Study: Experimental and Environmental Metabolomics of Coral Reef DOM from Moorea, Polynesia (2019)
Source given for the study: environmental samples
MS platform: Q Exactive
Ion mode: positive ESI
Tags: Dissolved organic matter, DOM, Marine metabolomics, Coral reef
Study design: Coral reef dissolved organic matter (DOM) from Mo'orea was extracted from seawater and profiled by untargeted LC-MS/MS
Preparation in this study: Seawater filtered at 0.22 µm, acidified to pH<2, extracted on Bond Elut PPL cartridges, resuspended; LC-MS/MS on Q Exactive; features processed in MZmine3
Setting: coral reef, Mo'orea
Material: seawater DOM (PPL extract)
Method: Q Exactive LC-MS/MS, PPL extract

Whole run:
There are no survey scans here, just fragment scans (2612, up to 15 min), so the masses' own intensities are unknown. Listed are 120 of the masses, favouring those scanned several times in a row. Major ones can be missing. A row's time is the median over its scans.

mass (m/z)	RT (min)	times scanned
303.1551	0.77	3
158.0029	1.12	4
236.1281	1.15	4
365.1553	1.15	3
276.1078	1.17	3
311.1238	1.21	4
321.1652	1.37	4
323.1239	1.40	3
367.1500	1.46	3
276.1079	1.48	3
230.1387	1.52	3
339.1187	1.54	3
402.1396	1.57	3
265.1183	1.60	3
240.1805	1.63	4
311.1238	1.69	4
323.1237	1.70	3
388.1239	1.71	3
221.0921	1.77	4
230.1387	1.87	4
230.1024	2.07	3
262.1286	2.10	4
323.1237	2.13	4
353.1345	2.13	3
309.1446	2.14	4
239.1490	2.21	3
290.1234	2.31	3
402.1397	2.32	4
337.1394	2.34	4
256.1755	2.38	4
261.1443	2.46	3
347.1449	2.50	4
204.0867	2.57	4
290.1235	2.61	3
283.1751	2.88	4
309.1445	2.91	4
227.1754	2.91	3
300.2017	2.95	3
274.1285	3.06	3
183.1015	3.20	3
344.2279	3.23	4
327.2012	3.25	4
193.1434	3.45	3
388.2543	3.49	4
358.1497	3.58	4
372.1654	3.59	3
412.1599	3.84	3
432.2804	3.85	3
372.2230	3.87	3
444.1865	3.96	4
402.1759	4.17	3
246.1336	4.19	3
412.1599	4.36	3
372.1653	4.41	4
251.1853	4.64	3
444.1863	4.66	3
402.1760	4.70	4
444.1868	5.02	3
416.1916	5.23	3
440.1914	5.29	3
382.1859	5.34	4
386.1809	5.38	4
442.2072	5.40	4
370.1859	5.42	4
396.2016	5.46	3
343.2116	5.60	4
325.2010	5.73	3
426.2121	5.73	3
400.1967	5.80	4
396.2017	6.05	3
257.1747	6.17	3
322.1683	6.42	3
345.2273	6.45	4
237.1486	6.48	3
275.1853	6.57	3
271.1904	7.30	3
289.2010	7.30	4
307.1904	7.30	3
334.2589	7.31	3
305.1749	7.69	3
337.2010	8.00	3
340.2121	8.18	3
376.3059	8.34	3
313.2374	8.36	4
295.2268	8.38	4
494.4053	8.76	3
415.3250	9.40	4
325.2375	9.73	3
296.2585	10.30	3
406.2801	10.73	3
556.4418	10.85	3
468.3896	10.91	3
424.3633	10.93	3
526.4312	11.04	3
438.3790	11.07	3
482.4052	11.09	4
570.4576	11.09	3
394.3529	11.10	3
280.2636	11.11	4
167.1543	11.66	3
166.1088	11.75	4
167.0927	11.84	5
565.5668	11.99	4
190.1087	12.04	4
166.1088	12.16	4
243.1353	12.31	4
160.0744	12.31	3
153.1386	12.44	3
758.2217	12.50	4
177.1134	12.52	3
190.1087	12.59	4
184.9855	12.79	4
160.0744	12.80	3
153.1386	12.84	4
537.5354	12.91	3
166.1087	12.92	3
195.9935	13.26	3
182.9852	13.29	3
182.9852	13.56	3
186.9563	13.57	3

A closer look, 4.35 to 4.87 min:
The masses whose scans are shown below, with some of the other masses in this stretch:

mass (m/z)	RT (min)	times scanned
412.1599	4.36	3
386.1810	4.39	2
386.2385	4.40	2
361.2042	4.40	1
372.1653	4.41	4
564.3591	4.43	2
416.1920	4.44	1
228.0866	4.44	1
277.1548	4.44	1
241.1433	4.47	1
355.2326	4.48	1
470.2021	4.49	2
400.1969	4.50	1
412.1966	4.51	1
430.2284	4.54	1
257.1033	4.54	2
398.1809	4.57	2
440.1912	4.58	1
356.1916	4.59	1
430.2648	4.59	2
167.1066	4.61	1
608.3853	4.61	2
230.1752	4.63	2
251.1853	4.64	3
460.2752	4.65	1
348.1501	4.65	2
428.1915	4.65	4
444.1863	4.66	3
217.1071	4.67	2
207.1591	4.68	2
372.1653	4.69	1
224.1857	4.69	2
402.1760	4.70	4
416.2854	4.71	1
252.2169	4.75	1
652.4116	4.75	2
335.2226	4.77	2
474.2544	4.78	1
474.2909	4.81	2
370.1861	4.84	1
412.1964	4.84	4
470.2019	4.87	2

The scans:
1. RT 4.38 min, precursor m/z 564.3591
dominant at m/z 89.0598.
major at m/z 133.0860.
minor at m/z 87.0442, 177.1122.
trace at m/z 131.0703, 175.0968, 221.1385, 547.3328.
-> Putatively dodecaethylene glycol (C24H50O13, [M+NH4]+): OCCOCCOCCOCCOCCOCCOCCOCCOCCOCCOCCOCCO. Belongs to Organic oxygen compounds / Organooxygen compounds.
Annotated peaks: m/z 87.0442 C4H7O2+; m/z 89.0598 C4H9O2+ (*CCOCCO); m/z 131.0703 C6H11O3+; m/z 133.0860 C6H13O3+ (*CCOCCOCCO); m/z 175.0968 C8H15O4+; m/z 177.1122 C8H17O4+ (*CCOCCOCCOCCO); m/z 221.1385 C10H21O5+ (*CCOCCOCCOCCOCCO); m/z 547.3328 C24H51O13+ (NH3 lost)

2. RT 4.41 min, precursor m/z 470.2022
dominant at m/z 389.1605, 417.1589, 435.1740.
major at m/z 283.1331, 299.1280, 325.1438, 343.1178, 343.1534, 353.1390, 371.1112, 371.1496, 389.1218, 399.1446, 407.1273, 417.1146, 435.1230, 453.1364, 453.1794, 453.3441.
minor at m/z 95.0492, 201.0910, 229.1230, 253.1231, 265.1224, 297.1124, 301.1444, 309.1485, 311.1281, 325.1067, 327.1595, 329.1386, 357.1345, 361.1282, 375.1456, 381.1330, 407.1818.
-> Likely formula C22H28O10 ([M+NH4]+, ion C22H32NO10+). (p = 0.92).
Annotated peaks: m/z 95.0492 C6H7O+; m/z 201.0910 C13H13O2+; m/z 229.1230 C15H17O2+; m/z 253.1231 C17H17O2+; m/z 301.1444 C18H21O4+; m/z 309.1485 C20H21O3+; m/z 311.1281 C19H19O4+; m/z 325.1067 C19H17O5+; m/z 325.1438 C20H21O4+; m/z 327.1595 C20H23O4+; m/z 329.1386 C19H21O5+; m/z 343.1178 C19H19O6+; m/z 343.1534 C20H23O5+; m/z 353.1390 C21H21O5+; m/z 357.1345 C20H21O6+; m/z 361.1282 C19H21O7+; m/z 371.1496 C21H23O6+; m/z 381.1330 C22H21O6+; m/z 389.1605 C21H25O7+; m/z 399.1446 C22H23O7+

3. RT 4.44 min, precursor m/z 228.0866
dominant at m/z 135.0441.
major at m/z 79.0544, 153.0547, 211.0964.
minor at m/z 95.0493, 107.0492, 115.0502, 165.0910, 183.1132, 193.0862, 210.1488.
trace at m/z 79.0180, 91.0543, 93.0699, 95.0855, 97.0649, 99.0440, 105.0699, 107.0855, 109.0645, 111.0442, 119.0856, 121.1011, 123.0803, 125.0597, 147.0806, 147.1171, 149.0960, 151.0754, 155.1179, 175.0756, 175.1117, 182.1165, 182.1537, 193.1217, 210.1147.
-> Best ion formula, uncertain: C10H14NO5+. (p = 0.63).
Annotated peaks: m/z 79.0180 C5H3O+; m/z 79.0544 C6H7+; m/z 93.0699 C7H9+; m/z 95.0493 C6H7O+; m/z 95.0855 C7H11+; m/z 97.0649 C6H9O+; m/z 105.0699 C8H9+; m/z 107.0492 C7H7O+; m/z 107.0855 C8H11+; m/z 109.0645 C7H9O+; m/z 111.0442 C6H7O2+; m/z 119.0856 C9H11+; m/z 121.1011 C9H13+; m/z 123.0803 C8H11O+; m/z 135.0441 C8H7O2+ (C2H7NO3 lost); m/z 151.0754 C9H11O2+ (CH3NO3 lost); m/z 153.0547 C8H9O3+ (C2H5NO2 lost)

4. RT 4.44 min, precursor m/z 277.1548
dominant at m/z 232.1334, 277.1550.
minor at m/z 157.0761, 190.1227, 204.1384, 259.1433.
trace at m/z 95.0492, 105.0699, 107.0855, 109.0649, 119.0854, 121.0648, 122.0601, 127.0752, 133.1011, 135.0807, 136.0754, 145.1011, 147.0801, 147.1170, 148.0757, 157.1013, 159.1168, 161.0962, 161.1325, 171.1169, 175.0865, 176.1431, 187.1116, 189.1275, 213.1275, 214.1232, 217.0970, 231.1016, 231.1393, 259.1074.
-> Likely formula C15H20N2O3 ([M+H]+, ion C15H21N2O3+). (p = 0.88).
Annotated peaks: m/z 109.0649 C7H9O+; m/z 119.0854 C9H11+; m/z 121.0648 C8H9O+; m/z 145.1011 C11H13+; m/z 147.1170 C11H15+; m/z 157.0761 C10H9N2+; m/z 161.0962 C11H13O+; m/z 161.1325 C12H17+; m/z 176.1431 C12H18N+; m/z 189.1275 C13H17O+ (C2H4N2O2 lost); m/z 190.1227 C12H16NO+ (C3H5NO2 lost); m/z 204.1384 C13H18NO+ (C2H3NO2 lost); m/z 217.0970 C12H13N2O2+ (C3H8O lost); m/z 232.1334 C14H18NO2+ (CH3NO lost); m/z 259.1433 C15H19N2O2+ (H2O lost); m/z 277.1550 precursor

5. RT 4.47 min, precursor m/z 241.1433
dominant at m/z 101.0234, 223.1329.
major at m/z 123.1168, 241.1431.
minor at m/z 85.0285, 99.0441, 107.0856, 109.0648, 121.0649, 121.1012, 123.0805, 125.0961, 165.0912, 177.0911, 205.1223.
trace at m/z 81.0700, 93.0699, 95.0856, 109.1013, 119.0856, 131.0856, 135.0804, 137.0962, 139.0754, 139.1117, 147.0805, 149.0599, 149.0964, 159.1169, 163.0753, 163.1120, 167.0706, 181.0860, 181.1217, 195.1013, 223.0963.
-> Likely formula C13H20O4 ([M+H]+, ion C13H21O4+). (p = 0.95).
Annotated peaks: m/z 81.0700 C6H9+; m/z 85.0285 C4H5O2+; m/z 93.0699 C7H9+; m/z 95.0856 C7H11+; m/z 99.0441 C5H7O2+; m/z 101.0234 C4H5O3+; m/z 107.0856 C8H11+; m/z 109.0648 C7H9O+; m/z 109.1013 C8H13+; m/z 119.0856 C9H11+; m/z 121.0649 C8H9O+; m/z 121.1012 C9H13+; m/z 123.0805 C8H11O+; m/z 123.1168 C9H15+; m/z 125.0961 C8H13O+; m/z 131.0856 C10H11+; m/z 135.0804 C9H11O+; m/z 137.0962 C9H13O+; m/z 139.0754 C8H11O2+; m/z 139.1117 C9H15O+; m/z 147.0805 C10H11O+; m/z 149.0964 C10H13O+ (C3H8O3 lost); m/z 159.1169 C12H15+; m/z 163.0753 C10H11O2+; m/z 163.1120 C11H15O+ (C2H6O3 lost); m/z 165.0912 C10H13O2+ (C3H8O2 lost); m/z 167.0706 C9H11O3+ (C4H10O lost); m/z 177.0911 C11H13O2+; m/z 181.0860 C10H13O3+ (C3H8O lost); m/z 181.1217 C11H17O2+ (C2H4O2 lost); m/z 195.1013 C11H15O3+ (C2H6O lost); m/z 205.1223 C13H17O2+ (2 H2O lost); m/z 223.1329 C13H19O3+ (H2O lost); m/z 241.1431 precursor

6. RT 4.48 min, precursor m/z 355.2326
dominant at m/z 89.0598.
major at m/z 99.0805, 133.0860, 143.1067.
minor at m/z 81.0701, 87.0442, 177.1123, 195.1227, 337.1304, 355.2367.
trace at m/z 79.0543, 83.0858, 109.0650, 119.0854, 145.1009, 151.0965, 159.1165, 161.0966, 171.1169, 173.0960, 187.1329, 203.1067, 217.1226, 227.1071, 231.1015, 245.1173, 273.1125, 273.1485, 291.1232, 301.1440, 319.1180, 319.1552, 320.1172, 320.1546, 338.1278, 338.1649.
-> Likely formula C16H34O8 ([M+H]+, ion C16H35O8+). (p = 0.98).
Annotated peaks: m/z 79.0543 C6H7+; m/z 81.0701 C6H9+; m/z 83.0858 C6H11+; m/z 87.0442 C4H7O2+; m/z 89.0598 C4H9O2+; m/z 99.0805 C6H11O+; m/z 109.0650 C7H9O+; m/z 119.0854 C9H11+; m/z 133.0860 C6H13O3+; m/z 143.1067 C8H15O2+; m/z 145.1009 C11H13+; m/z 151.0965 C6H15O4+; m/z 159.1165 C12H15+; m/z 161.0966 C11H13O+; m/z 171.1169 C13H15+; m/z 173.0960 C12H13O+; m/z 177.1123 C8H17O4+; m/z 187.1329 C10H19O3+; m/z 195.1227 C8H19O5+; m/z 355.2367 precursor

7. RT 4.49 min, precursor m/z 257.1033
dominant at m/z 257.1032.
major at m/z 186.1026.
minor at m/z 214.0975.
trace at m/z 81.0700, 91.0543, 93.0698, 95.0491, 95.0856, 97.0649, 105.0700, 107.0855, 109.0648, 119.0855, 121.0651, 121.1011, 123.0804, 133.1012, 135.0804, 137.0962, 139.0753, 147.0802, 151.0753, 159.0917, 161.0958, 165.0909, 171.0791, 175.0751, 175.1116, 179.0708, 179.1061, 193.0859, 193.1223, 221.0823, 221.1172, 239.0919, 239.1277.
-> [M+H]+ of C13H12N4O2, probably Lumiflavin, Cc1cc2nc3c(O)nc(=O)nc-3n(C)c2cc1C. (p = 0.78). Likely class: Pteridines and derivatives.
Chance of each structure for C13H12N4O2 [M+H]+: Lumiflavin, Cc1cc2nc3c(O)nc(=O)nc-3n(C)c2cc1C (0.78); none of these (0.22)
Annotated peaks: m/z 119.0855 C9H11+; m/z 186.1026 C11H12N3+ (C2HNO2 lost); m/z 214.0975 C12H12N3O+ (HNCO lost); m/z 257.1032 precursor

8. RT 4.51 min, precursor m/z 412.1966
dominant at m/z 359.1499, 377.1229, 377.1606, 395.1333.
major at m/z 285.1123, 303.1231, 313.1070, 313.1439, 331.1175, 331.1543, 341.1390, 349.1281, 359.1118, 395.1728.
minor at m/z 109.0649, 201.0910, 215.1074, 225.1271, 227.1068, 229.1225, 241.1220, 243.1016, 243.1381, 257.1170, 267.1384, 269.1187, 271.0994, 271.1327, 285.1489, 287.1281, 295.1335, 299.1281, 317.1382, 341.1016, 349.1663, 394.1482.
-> Likely formula C20H26O8 ([M+NH4]+, ion C20H30NO8+). (p = 0.95).
Annotated peaks: m/z 109.0649 C7H9O+; m/z 201.0910 C13H13O2+; m/z 215.1074 C14H15O2+; m/z 225.1271 C16H17O+; m/z 229.1225 C15H17O2+; m/z 243.1381 C16H19O2+; m/z 267.1384 C18H19O2+; m/z 271.1327 C17H19O3+; m/z 285.1123 C17H17O4+; m/z 285.1489 C18H21O3+; m/z 287.1281 C17H19O4+; m/z 295.1335 C19H19O3+; m/z 299.1281 C18H19O4+; m/z 303.1231 C17H19O5+; m/z 313.1070 C18H17O5+; m/z 313.1439 C19H21O4+; m/z 317.1382 C18H21O5+; m/z 331.1175 C18H19O6+; m/z 331.1543 C19H23O5+; m/z 341.1390 C20H21O5+; m/z 349.1281 C18H21O7+; m/z 359.1499 C20H23O6+ (2 H2O + NH3 lost); m/z 377.1606 C20H25O7+ (H2O + NH3 lost)

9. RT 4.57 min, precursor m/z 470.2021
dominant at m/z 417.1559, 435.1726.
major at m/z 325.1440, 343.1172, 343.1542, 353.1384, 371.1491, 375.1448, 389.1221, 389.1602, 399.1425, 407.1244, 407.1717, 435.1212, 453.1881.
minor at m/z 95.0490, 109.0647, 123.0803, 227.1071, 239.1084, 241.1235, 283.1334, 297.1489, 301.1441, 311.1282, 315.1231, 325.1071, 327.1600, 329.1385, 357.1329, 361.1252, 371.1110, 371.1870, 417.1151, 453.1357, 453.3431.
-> Likely formula C22H28O10 ([M+NH4]+, ion C22H32NO10+). (p = 0.94).
Annotated peaks: m/z 95.0490 C6H7O+; m/z 109.0647 C7H9O+; m/z 123.0803 C8H11O+; m/z 227.1071 C15H15O2+; m/z 297.1489 C19H21O3+; m/z 301.1441 C18H21O4+; m/z 311.1282 C19H19O4+; m/z 325.1071 C19H17O5+; m/z 325.1440 C20H21O4+; m/z 327.1600 C20H23O4+; m/z 329.1385 C19H21O5+; m/z 343.1172 C19H19O6+; m/z 343.1542 C20H23O5+; m/z 353.1384 C21H21O5+; m/z 357.1329 C20H21O6+; m/z 371.1491 C21H23O6+; m/z 375.1448 C20H23O7+; m/z 389.1602 C21H25O7+; m/z 417.1559 C22H25O8+ (2 H2O + NH3 lost)

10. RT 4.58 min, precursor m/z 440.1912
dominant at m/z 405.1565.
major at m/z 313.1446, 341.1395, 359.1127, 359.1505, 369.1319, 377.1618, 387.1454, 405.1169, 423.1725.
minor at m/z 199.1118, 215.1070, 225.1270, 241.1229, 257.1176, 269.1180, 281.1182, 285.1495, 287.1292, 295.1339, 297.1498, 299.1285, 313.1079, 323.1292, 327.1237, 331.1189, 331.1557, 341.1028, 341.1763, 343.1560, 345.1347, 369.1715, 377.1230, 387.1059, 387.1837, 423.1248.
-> Likely formula C21H26O9 ([M+NH4]+, ion C21H30NO9+).

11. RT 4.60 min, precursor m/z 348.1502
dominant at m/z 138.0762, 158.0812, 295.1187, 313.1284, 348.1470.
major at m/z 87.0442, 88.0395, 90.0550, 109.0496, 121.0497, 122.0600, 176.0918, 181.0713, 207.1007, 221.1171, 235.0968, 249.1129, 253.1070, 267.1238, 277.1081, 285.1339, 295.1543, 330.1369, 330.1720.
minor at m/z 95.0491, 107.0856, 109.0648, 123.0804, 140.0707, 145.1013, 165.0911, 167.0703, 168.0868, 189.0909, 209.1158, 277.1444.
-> Losses from the precursor: C6H12O6 to 168.0868. Small ions: 145.1013 C11H13+, 140.0707 C7H10NO2+, 123.0804 C8H11O+, 122.0600 C7H8NO+, 121.0497 C4H9O4+, 109.0648 C7H9O+, 109.0496 C3H9O4+, 107.0856 C8H11+, 95.0491 C6H7O+, 90.0550 C3H8NO2+, 88.0395 C3H6NO2+, 87.0442 C4H7O2+. No formula scored well. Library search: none.

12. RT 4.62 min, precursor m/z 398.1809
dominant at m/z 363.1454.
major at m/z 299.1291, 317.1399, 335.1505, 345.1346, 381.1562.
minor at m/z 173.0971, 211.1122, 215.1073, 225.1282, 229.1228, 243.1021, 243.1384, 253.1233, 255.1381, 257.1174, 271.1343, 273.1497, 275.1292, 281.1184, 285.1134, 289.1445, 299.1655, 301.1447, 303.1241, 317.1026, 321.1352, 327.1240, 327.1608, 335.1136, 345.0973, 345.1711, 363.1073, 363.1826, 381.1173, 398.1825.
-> Likely formula C19H24O8 ([M+NH4]+, ion C19H28NO8+).

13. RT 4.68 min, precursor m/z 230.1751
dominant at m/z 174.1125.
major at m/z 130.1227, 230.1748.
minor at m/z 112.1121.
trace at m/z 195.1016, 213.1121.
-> [M+H]+ of C12H23NO3, probably Icaridin, CCC(C)OC(=O)N1CCCCC1CCO. (p = 0.81). Likely class: Piperidines.
Chance of each structure for C12H23NO3 [M+H]+: Icaridin, CCC(C)OC(=O)N1CCCCC1CCO (0.81); none of these (0.19)
Annotated peaks: m/z 112.1121 C7H14N+; m/z 130.1227 C7H16NO+ (*N1CCCCC1CCO); m/z 174.1125 C8H16NO3+ (*OC(=O)N1CCCCC1CCO); m/z 230.1748 precursor

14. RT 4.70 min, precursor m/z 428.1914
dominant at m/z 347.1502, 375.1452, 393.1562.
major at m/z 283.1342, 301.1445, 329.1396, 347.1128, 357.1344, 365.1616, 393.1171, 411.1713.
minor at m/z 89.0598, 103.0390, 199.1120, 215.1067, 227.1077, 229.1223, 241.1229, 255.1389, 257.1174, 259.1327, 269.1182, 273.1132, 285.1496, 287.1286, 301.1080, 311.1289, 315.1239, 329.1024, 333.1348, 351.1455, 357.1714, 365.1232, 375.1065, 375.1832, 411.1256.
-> Likely formula C20H26O9 ([M+NH4]+, ion C20H30NO9+).

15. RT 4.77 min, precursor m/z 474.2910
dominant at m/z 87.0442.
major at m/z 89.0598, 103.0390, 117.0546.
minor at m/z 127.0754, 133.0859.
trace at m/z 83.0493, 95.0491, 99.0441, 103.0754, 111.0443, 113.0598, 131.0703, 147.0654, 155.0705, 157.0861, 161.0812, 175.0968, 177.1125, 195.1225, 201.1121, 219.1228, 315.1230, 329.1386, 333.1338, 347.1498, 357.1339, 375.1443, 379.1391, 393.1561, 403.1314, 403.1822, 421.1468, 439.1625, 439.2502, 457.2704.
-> Likely formula C20H40O11 ([M+NH4]+, ion C20H44NO11+). A better scan would help confirm this. (p = 0.90).
Annotated peaks: m/z 87.0442 C4H7O2+; m/z 89.0598 C4H9O2+; m/z 103.0390 C4H7O3+; m/z 103.0754 C5H11O2+; m/z 117.0546 C5H9O3+; m/z 127.0754 C7H11O2+; m/z 131.0703 C6H11O3+; m/z 133.0859 C6H13O3+; m/z 157.0861 C8H13O3+; m/z 161.0812 C7H13O4+; m/z 177.1125 C8H17O4+

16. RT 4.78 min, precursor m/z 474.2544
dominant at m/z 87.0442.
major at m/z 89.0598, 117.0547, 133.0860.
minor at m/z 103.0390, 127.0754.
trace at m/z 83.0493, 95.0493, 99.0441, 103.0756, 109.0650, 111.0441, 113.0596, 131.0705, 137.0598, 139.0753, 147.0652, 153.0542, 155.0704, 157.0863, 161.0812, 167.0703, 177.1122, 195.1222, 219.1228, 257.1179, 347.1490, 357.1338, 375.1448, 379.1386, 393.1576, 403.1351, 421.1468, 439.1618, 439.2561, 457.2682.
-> Likely formula C19H36O12 ([M+NH4]+, ion C19H40NO12+). (p = 0.90).
Chance of each structure for C19H36O12 [M+NH4]+: COC(=O)COCCOCCOCCOCCOCCOCCOCCOCC(=O)O (0.46); none of these (0.54)
Annotated peaks: m/z 87.0442 C4H7O2+; m/z 89.0598 C4H9O2+; m/z 103.0390 C4H7O3+; m/z 117.0547 C5H9O3+; m/z 127.0754 C7H11O2+; m/z 131.0705 C6H11O3+; m/z 133.0860 C6H13O3+; m/z 157.0863 C8H13O3+; m/z 161.0812 C7H13O4+; m/z 177.1122 C8H17O4+

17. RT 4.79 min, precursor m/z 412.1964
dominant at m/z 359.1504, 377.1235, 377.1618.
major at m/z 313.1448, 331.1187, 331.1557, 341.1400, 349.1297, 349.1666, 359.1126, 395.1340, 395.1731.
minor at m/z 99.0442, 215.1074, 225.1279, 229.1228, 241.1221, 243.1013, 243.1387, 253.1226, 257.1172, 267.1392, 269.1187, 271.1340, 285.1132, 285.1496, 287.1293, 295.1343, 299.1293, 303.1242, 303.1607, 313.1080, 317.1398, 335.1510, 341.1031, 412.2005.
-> Likely formula C20H26O8 ([M+NH4]+, ion C20H30NO8+).

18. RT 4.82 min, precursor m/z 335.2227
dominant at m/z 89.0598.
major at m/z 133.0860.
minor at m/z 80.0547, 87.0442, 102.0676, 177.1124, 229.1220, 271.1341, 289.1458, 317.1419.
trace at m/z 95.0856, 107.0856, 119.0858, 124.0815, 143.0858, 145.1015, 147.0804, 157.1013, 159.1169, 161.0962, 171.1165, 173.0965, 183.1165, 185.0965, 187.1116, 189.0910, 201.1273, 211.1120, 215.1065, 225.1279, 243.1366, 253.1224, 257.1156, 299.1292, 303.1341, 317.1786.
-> Likely formula C20H30O4 ([M+H]+, ion C20H31O4+). (p = 0.77).
Annotated peaks: m/z 87.0442 C4H7O2+; m/z 95.0856 C7H11+; m/z 107.0856 C8H11+; m/z 119.0858 C9H11+; m/z 143.0858 C11H11+; m/z 145.1015 C11H13+; m/z 147.0804 C10H11O+; m/z 157.1013 C12H13+; m/z 159.1169 C12H15+; m/z 161.0962 C11H13O+; m/z 171.1165 C13H15+; m/z 173.0965 C12H13O+; m/z 183.1165 C14H15+; m/z 187.1116 C13H15O+; m/z 189.0910 C12H13O2+; m/z 201.1273 C14H17O+

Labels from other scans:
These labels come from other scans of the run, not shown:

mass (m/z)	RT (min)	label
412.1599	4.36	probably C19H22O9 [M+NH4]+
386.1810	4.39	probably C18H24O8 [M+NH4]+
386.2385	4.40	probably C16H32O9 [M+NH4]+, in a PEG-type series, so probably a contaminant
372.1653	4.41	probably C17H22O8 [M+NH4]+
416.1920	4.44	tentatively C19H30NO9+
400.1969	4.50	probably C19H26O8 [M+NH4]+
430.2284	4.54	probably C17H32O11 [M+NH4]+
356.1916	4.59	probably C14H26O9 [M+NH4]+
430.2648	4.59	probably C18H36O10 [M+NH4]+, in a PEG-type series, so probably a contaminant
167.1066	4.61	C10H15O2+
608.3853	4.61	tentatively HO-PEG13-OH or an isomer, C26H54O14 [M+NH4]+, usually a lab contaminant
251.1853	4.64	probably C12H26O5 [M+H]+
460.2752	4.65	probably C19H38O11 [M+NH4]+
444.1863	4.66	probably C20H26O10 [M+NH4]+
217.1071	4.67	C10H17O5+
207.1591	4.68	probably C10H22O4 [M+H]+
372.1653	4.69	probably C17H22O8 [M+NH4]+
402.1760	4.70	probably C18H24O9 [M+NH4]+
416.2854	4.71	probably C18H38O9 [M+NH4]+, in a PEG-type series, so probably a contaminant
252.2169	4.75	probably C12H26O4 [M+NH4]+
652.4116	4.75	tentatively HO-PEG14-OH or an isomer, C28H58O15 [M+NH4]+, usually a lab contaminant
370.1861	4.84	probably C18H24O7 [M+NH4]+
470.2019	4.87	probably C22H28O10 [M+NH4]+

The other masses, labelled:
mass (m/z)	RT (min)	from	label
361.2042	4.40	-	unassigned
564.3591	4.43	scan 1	putatively dodecaethylene glycol, C24H50O13 [M+NH4]+, usually a lab contaminant
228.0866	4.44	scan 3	tentatively C10H14NO5+
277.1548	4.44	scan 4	probably C15H20N2O3 [M+H]+
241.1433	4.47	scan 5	probably C13H20O4 [M+H]+
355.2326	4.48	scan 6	probably C16H34O8 [M+H]+, in a PEG-type series, so probably a contaminant
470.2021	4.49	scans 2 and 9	probably C22H28O10 [M+NH4]+
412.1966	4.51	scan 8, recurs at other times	probably C20H26O8 [M+NH4]+ (perhaps background, or a peak's tail)
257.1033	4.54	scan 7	likely Lumiflavin, C13H12N4O2 [M+H]+
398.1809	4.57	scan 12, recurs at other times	probably C19H24O8 [M+NH4]+ (perhaps background, or a peak's tail)
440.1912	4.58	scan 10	probably C21H26O9 [M+NH4]+
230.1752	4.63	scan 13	likely Icaridin, C12H23NO3 [M+H]+
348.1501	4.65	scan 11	unassigned
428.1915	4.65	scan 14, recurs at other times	probably C20H26O9 [M+NH4]+ (perhaps background, or a peak's tail)
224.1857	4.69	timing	probably [M+NH4]+ of the molecule that gives 207.1591 (C10H22O4)
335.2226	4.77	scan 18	probably C20H30O4 [M+H]+
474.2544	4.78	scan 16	probably C19H36O12 [M+NH4]+
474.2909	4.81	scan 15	probably C20H40O11 [M+NH4]+, in a PEG-type series, so probably a contaminant
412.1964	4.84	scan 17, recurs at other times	probably C20H26O8 [M+NH4]+ (perhaps background, or a peak's tail)

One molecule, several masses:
- At 4.68 min, 2 masses probably come from one molecule, C10H22O4: 207.1591 [M+H]+ and 224.1857 [M+NH4]+.